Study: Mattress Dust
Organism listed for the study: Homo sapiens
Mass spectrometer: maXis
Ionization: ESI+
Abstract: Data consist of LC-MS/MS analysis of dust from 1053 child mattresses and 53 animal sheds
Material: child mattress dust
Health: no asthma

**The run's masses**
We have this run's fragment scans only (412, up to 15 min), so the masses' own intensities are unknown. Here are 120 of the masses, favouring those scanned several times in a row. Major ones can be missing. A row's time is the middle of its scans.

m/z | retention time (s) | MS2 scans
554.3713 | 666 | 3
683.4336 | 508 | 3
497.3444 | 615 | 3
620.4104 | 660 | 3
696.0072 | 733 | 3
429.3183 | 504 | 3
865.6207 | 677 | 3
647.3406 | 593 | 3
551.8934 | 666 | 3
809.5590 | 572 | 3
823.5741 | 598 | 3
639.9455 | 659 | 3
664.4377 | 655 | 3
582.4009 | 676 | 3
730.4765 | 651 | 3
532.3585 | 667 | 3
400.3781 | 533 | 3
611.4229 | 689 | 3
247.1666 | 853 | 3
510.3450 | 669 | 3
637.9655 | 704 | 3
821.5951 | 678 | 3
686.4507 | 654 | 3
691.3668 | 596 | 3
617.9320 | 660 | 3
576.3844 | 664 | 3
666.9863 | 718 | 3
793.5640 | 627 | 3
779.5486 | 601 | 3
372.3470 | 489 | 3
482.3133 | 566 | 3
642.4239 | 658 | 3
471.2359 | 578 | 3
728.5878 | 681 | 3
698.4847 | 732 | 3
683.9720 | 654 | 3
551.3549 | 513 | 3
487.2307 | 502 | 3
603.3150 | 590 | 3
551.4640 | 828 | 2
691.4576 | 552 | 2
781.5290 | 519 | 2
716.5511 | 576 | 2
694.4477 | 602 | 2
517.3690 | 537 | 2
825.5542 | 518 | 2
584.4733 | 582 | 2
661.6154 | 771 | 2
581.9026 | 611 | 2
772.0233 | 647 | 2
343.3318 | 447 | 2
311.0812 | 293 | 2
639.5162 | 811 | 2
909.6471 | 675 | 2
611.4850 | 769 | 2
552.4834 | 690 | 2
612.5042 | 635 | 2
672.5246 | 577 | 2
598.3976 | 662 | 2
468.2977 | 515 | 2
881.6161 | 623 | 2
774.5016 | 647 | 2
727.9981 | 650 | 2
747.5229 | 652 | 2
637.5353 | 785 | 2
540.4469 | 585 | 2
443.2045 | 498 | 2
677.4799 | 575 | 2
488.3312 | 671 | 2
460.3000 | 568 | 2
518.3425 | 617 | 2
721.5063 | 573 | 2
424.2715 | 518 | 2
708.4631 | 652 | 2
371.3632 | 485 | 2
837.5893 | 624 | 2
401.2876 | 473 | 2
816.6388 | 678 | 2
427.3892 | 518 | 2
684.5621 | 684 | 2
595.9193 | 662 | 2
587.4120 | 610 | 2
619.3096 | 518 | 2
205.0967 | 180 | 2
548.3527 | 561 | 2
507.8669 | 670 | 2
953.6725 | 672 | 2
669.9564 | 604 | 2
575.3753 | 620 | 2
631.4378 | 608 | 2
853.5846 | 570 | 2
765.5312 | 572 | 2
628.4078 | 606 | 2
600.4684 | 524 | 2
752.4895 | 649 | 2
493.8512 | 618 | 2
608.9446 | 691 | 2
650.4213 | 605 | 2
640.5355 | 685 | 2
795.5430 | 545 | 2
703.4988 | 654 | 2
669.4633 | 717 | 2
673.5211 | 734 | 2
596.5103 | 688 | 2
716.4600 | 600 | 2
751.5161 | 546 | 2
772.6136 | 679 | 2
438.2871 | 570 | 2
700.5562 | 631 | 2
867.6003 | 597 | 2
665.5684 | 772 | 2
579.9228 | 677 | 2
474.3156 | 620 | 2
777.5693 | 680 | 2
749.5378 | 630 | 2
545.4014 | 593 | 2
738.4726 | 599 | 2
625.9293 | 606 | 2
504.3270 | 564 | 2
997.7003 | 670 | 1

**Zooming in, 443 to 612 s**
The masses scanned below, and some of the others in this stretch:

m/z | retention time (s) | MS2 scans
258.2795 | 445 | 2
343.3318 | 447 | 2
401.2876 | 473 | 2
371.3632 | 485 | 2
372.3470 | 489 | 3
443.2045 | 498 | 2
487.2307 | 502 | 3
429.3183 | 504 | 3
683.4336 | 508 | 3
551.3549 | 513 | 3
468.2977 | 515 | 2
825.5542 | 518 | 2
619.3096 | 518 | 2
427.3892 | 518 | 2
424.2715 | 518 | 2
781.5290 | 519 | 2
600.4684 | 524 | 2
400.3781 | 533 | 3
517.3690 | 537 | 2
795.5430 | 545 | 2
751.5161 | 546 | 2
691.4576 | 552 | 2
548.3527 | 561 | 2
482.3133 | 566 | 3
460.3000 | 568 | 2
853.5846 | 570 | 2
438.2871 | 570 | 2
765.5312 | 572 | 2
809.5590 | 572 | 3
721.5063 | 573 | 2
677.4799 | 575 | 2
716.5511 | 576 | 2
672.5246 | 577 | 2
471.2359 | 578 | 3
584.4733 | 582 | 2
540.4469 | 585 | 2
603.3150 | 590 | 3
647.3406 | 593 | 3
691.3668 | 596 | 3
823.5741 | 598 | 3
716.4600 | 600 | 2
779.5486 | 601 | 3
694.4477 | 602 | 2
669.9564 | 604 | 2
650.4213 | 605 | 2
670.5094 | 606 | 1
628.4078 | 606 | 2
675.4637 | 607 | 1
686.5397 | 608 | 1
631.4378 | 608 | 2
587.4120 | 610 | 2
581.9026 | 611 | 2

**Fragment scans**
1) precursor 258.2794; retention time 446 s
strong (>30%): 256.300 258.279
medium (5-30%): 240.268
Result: Likely formula C16H35NO ([M+H]+, ion C16H36NO+). Much of the strong signal is not assigned to this ion.

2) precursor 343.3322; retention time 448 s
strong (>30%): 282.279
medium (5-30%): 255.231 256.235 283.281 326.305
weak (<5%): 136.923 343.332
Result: Likely formula C20H42N2O2 ([M+H]+, ion C20H43N2O2+).
Peak assignments:
- 255.231 C16H31O2+ (loss of C4H12N2)
- 282.279 C18H36NO+ (loss of C2H7NO)
- 326.305 C20H40NO2+ (loss of NH3)
- 343.332 C20H43N2O2+ precursor

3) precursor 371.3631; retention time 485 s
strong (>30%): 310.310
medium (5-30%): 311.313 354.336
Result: Likely formula C22H46N2O2 ([M+H]+, ion C22H47N2O2+).
Peak assignments:
- 310.310 C20H40NO+ (loss of C2H7NO)
- 354.336 C22H44NO2+ (loss of NH3)

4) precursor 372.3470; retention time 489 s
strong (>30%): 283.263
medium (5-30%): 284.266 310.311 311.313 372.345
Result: Likely formula C22H45NO3 ([M+H]+, ion C22H46NO3+).
Peak assignments:
- 283.263 C18H35O2+ (loss of C4H11NO)
- 310.311 C20H40NO+ (loss of C2H6O2)
- 372.345 C22H46NO3+ precursor
Chance of each structure for C22H46NO3 [M]+:
- 2-hexadecanoyloxyethyl-(2-hydroxyethyl)-dimethylazanium, CCCCCCCCCCCCCCCC(=O)OCC[N+](C)(C)CCO, p=11%
- other, p=89%

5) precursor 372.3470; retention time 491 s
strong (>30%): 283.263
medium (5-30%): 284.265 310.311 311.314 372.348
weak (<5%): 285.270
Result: Likely formula C22H45NO3 ([M+H]+, ion C22H46NO3+).
Peak assignments:
- 283.263 C18H35O2+ (loss of C4H11NO)
- 310.311 C20H40NO+ (loss of C2H6O2)
- 372.348 C22H46NO3+ precursor
Chance of each structure for C22H46NO3 [M]+:
- 2-hexadecanoyloxyethyl-(2-hydroxyethyl)-dimethylazanium, CCCCCCCCCCCCCCCC(=O)OCC[N+](C)(C)CCO, p=11%
- other, p=89%

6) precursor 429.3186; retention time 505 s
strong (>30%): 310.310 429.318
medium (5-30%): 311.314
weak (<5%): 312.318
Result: Ion formula probably C22H46NaO6+. This ion alone may not settle the call.

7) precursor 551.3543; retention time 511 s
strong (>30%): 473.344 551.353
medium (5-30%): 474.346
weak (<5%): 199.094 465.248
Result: Ion formula probably C29H52NaO8+.

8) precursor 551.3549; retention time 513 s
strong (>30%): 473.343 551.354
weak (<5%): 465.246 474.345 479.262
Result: Ion formula probably C29H52NaO8+.

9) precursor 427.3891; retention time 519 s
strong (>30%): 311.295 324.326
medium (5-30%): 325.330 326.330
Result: [M+H]+ of C25H50N2O3; a weak lead is carboxymethyl-dimethyl-[3-(octadecanoylamino)propyl]azanium, CCCCCCCCCCCCCCCCCC(=O)NCCC[N+](C)(C)CC(=O)[O-] or something close to it.
Peak assignments:
- 311.295 C20H39O2+
- 324.326 C21H42NO+

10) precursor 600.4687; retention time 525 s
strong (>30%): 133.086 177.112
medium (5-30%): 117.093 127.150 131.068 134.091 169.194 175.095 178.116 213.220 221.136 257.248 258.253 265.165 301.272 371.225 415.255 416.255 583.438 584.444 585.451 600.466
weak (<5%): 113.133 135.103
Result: [M+NH4]+ of C30H62O10; a weak lead is Polidocanol, CCCCCCCCCCCCOCCOCCOCCOCCOCCOCCOCCOCCOCCO or something close to it.
Peak assignments:
- 113.133 C8H17+
- 117.093 C6H13O2+
- 135.103 C6H15O3+
- 169.194 C12H25+
- 175.095 C8H15O4+
- 213.220 C14H29O+
- 221.136 C10H21O5+
- 257.248 C16H33O2+
- 265.165 C12H25O6+
- 301.272 C18H37O3+
- 371.225 C16H35O9+
- 415.255 C18H39O10+
- 583.438 C30H63O10+ (loss of NH3)
- 600.466 C30H66NO10+ precursor

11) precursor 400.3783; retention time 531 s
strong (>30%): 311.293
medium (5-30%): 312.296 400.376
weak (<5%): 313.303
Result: [M]+ of C24H50NO3; a weak lead is 2-hydroxyethyl-dimethyl-(2-octadecanoyloxyethyl)azanium, CCCCCCCCCCCCCCCCCC(=O)OCC[N+](C)(C)CCO or something close to it.
Peak assignments:
- 311.293 C20H39O2+ (loss of C4H11NO)
- 400.376 C24H50NO3+ precursor

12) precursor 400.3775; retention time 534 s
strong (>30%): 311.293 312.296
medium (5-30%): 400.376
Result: [M]+ of C24H50NO3; a weak lead is 2-hydroxyethyl-dimethyl-(2-octadecanoyloxyethyl)azanium, CCCCCCCCCCCCCCCCCC(=O)OCC[N+](C)(C)CCO or something close to it.
Peak assignments:
- 311.293 C20H39O2+ (loss of C4H11NO)
- 400.376 C24H50NO3+ precursor

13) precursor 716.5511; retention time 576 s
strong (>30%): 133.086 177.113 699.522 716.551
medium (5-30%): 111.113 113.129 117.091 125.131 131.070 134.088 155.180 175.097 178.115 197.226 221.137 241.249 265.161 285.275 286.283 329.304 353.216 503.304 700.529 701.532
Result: Likely formula C36H74O12 ([M+NH4]+, ion C36H78NO12+).
Peak assignments:
- 117.091 C6H13O2+
- 125.131 C9H17+
- 131.070 C6H11O3+
- 155.180 C11H23+
- 175.097 C8H15O4+
- 197.226 C14H29+
- 221.137 C10H21O5+
- 285.275 C18H37O2+
- 329.304 C20H41O3+
- 353.216 C16H33O8+
- 503.304 C22H47O12+
- 699.522 C36H75O12+ (loss of NH3)
- 716.551 C36H78NO12+ precursor
Chance of each structure for C36H74O12 [M+NH4]+:
- CCCCCCCCCCCCCCOCCOCCOCCOCCOCCOCCOCCOCCOCCOCCOCCO, p=43%
- other, p=57%

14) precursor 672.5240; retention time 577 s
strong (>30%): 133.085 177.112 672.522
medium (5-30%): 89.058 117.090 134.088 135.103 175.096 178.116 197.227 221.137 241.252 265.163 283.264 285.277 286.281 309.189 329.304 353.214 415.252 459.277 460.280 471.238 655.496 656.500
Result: [M+NH4]+ of C34H70O11; a weak lead is CCCCCCCCCCCCCCOCCOCCOCCOCCOCCOCCOCCOCCOCCOCCO or something close to it. Class: Organooxygen compounds.
Peak assignments:
- 89.058 C4H9O2+
- 117.090 C6H13O2+
- 135.103 C6H15O3+
- 175.096 C8H15O4+
- 197.227 C14H29+
- 221.137 C10H21O5+
- 241.252 C16H33O+
- 265.163 C12H25O6+
- 283.264 C18H35O2+
- 285.277 C18H37O2+
- 309.189 C14H29O7+
- 329.304 C20H41O3+
- 415.252 C18H39O10+
- 459.277 C20H43O11+
- 655.496 C34H71O11+ (loss of NH3)
- 656.500 C33H70NO11+ (loss of CH4)
- 672.522 C34H74NO11+ precursor

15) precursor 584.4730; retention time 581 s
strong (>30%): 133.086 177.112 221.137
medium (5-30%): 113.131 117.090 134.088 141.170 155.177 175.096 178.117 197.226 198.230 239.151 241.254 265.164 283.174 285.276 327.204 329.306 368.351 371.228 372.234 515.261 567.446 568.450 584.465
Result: [M+NH4]+ of C30H62O9; a weak lead is CCCCCCCCCCCCCCOCCOCCOCCOCCOCCOCCOCCOCCO or something close to it. Class: Organooxygen compounds.
Peak assignments:
- 113.131 C8H17+
- 117.090 C6H13O2+
- 155.177 C11H23+
- 175.096 C8H15O4+
- 197.226 C14H29+
- 221.137 C10H21O5+
- 241.254 C16H33O+
- 265.164 C12H25O6+
- 283.174 C12H27O7+
- 285.276 C18H37O2+
- 327.204 C14H31O8+
- 371.228 C16H35O9+
- 567.446 C30H63O9+ (loss of NH3)

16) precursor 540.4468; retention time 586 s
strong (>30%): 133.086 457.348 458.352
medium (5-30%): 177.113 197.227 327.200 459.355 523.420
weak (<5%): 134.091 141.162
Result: Likely formula C28H58O8 ([M+NH4]+, ion C28H62NO8+). Much of the strong signal is not assigned to this ion.

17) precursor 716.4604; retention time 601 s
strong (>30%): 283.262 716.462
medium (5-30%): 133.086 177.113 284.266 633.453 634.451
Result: [M+NH4]+ of C34H66O12S; a weak lead is CCCCCCCCC=CCCCCCCCCOCCOCCOCCOCCOCCOCCOCCOC(=O)CS(=O)(=O)O or something close to it. A better scan would help confirm this.
Peak assignments:
- 283.262 C18H35O2+
- 633.453 C34H65O10+
- 634.451 C33H64NO10+
- 716.462 C34H70NO12S+ precursor

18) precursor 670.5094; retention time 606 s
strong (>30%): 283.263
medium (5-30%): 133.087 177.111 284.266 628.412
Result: Likely CCCCCCCCCCCCCCCC(=O)OCCOCCOCCOCCOCCOCCOCCOCCOCCO or a close isomer (C34H68O11, [M+NH4]+). Class: Fatty Acyls.
Peak assignments:
- 283.263 C18H35O2+

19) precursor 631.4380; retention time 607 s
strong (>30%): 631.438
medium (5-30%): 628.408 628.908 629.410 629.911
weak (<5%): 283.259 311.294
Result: Ion formula probably C32H64NaO10+.

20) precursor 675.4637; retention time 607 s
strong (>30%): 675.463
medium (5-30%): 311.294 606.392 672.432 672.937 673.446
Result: Appears at about the same time as scan 18, and the two masses fit one molecule, C34H68O11, as [M+NH4]+ there and [M+Na]+ here. So this ion is probably C34H68NaO11+.

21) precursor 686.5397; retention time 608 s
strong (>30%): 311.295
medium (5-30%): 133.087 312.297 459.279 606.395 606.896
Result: Ion formula probably C35H76NO11+.
Peak assignments:
- 311.295 C20H39O2+
- 459.279 C20H43O11+
Chance of each structure for C35H72O11 [M+NH4]+:
- CCCCCCCCCCCCCCCOCCOCCOCCOCCOCCOCCOCCOCCOCCOCCO, p=53%
- other, p=47%

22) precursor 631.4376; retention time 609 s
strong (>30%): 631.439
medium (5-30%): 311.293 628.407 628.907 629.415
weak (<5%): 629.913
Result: Ion formula probably C32H64NaO10+.

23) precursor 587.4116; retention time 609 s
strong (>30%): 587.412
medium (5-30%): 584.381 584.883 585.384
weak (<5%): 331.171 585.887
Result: The ion is C30H60NaO9+. This ion alone may not settle the call.

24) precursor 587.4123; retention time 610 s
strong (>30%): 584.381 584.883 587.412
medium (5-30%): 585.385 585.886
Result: Ion formula probably C30H60NaO9+. This ion alone may not settle the call. Much of the strong signal is not assigned to this ion.

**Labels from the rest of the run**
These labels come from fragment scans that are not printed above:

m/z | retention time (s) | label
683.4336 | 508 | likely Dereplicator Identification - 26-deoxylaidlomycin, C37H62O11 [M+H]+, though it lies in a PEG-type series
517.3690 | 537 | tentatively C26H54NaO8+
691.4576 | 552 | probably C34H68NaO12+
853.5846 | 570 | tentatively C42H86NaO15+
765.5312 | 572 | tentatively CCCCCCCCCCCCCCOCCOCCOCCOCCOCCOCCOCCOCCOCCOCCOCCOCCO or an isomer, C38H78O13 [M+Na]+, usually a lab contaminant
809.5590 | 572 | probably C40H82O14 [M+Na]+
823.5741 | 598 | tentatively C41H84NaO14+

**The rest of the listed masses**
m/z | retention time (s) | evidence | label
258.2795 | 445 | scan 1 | probably C16H35NO [M+H]+ (the spectrum may be mixed)
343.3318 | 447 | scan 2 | probably C20H42N2O2 [M+H]+
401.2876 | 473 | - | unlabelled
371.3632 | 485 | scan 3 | probably C22H46N2O2 [M+H]+
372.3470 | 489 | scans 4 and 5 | probably C22H45NO3 [M+H]+
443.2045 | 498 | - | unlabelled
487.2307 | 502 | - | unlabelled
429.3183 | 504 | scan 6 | tentatively C22H46NaO6+
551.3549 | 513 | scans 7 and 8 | tentatively C29H52NaO8+, in a PEG-type series, so probably a contaminant
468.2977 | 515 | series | likely a PEG-type polymer or detergent, one of a series with steps of C2H4O
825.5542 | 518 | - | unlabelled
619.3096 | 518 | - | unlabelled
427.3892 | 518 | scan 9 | tentatively carboxymethyl-dimethyl-[3-(octadecanoylamino)propyl]azanium or an isomer, C25H50N2O3 [M+H]+, usually a lab contaminant
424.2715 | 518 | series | likely a PEG-type polymer or detergent, one of a series with steps of C2H4O
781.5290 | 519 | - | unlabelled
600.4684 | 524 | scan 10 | tentatively Polidocanol or an isomer, C30H62O10 [M+NH4]+, usually a lab contaminant
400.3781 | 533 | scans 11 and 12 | tentatively 2-hydroxyethyl-dimethyl-(2-octadecanoyloxyethyl)azanium or an isomer, C24H50NO3 [M]+, usually a lab contaminant
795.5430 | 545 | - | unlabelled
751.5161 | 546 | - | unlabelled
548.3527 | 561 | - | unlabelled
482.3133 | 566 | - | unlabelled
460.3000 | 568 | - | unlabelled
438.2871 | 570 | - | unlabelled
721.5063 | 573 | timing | probably [M+Na]+ of the molecule that gives 716.5511 (C36H74O12), in a PEG-type series, so probably a contaminant
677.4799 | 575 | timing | probably [M+Na]+ of the molecule that gives 672.5246 (C34H70O11), usually a lab contaminant
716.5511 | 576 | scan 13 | probably C36H74O12 [M+NH4]+, in a PEG-type series, so probably a contaminant
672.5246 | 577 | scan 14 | tentatively CCCCCCCCCCCCCCOCCOCCOCCOCCOCCOCCOCCOCCOCCOCCO or an isomer, C34H70O11 [M+NH4]+, usually a lab contaminant
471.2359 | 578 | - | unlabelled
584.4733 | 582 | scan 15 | tentatively CCCCCCCCCCCCCCOCCOCCOCCOCCOCCOCCOCCOCCO or an isomer, C30H62O9 [M+NH4]+, usually a lab contaminant
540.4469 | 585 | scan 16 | probably C28H58O8 [M+NH4]+ (the spectrum may be mixed), in a PEG-type series, so probably a contaminant
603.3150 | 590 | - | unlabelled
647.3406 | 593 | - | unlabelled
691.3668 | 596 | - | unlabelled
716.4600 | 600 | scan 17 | tentatively CCCCCCCCC=CCCCCCCCCOCCOCCOCCOCCOCCOCCOCCOC(=O)CS(=O)(=O)O or an isomer, C34H66O12S [M+NH4]+, usually a lab contaminant
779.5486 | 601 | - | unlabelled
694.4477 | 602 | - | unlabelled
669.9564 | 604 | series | likely a PEG-type polymer or detergent, one of a series with steps of C2H4O
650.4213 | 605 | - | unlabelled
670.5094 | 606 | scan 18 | likely CCCCCCCCCCCCCCCC(=O)OCCOCCOCCOCCOCCOCCOCCOCCOCCO or an isomer, C34H68O11 [M+NH4]+, usually a lab contaminant
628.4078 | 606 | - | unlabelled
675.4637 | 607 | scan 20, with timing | probably [M+Na]+ of the molecule that gives 670.5094 (C34H68O11), usually a lab contaminant
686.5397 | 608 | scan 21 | tentatively C35H76NO11+
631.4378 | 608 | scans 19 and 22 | tentatively C32H64NaO10+
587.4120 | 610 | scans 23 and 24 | probably C30H60NaO9+
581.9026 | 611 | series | likely a PEG-type polymer or detergent, one of a series with steps of C2H4O

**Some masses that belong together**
- At 576 s, 2 masses probably come from one molecule, C36H74O12, in a PEG-type series, so probably a contaminant: 716.5511 [M+NH4]+ and 721.5063 [M+Na]+.
- At 577 s, 2 masses probably come from one molecule, tentatively CCCCCCCCCCCCCCOCCOCCOCCOCCOCCOCCOCCOCCOCCOCCO or an isomer (C34H70O11), usually a lab contaminant: 672.5246 [M+NH4]+ and 677.4799 [M+Na]+.
- At 606 s, 2 masses probably come from one molecule, likely CCCCCCCCCCCCCCCC(=O)OCCOCCOCCOCCOCCOCCOCCOCCOCCO or an isomer (C34H68O11), usually a lab contaminant: 670.5094 [M+NH4]+ and 675.4637 [M+Na]+.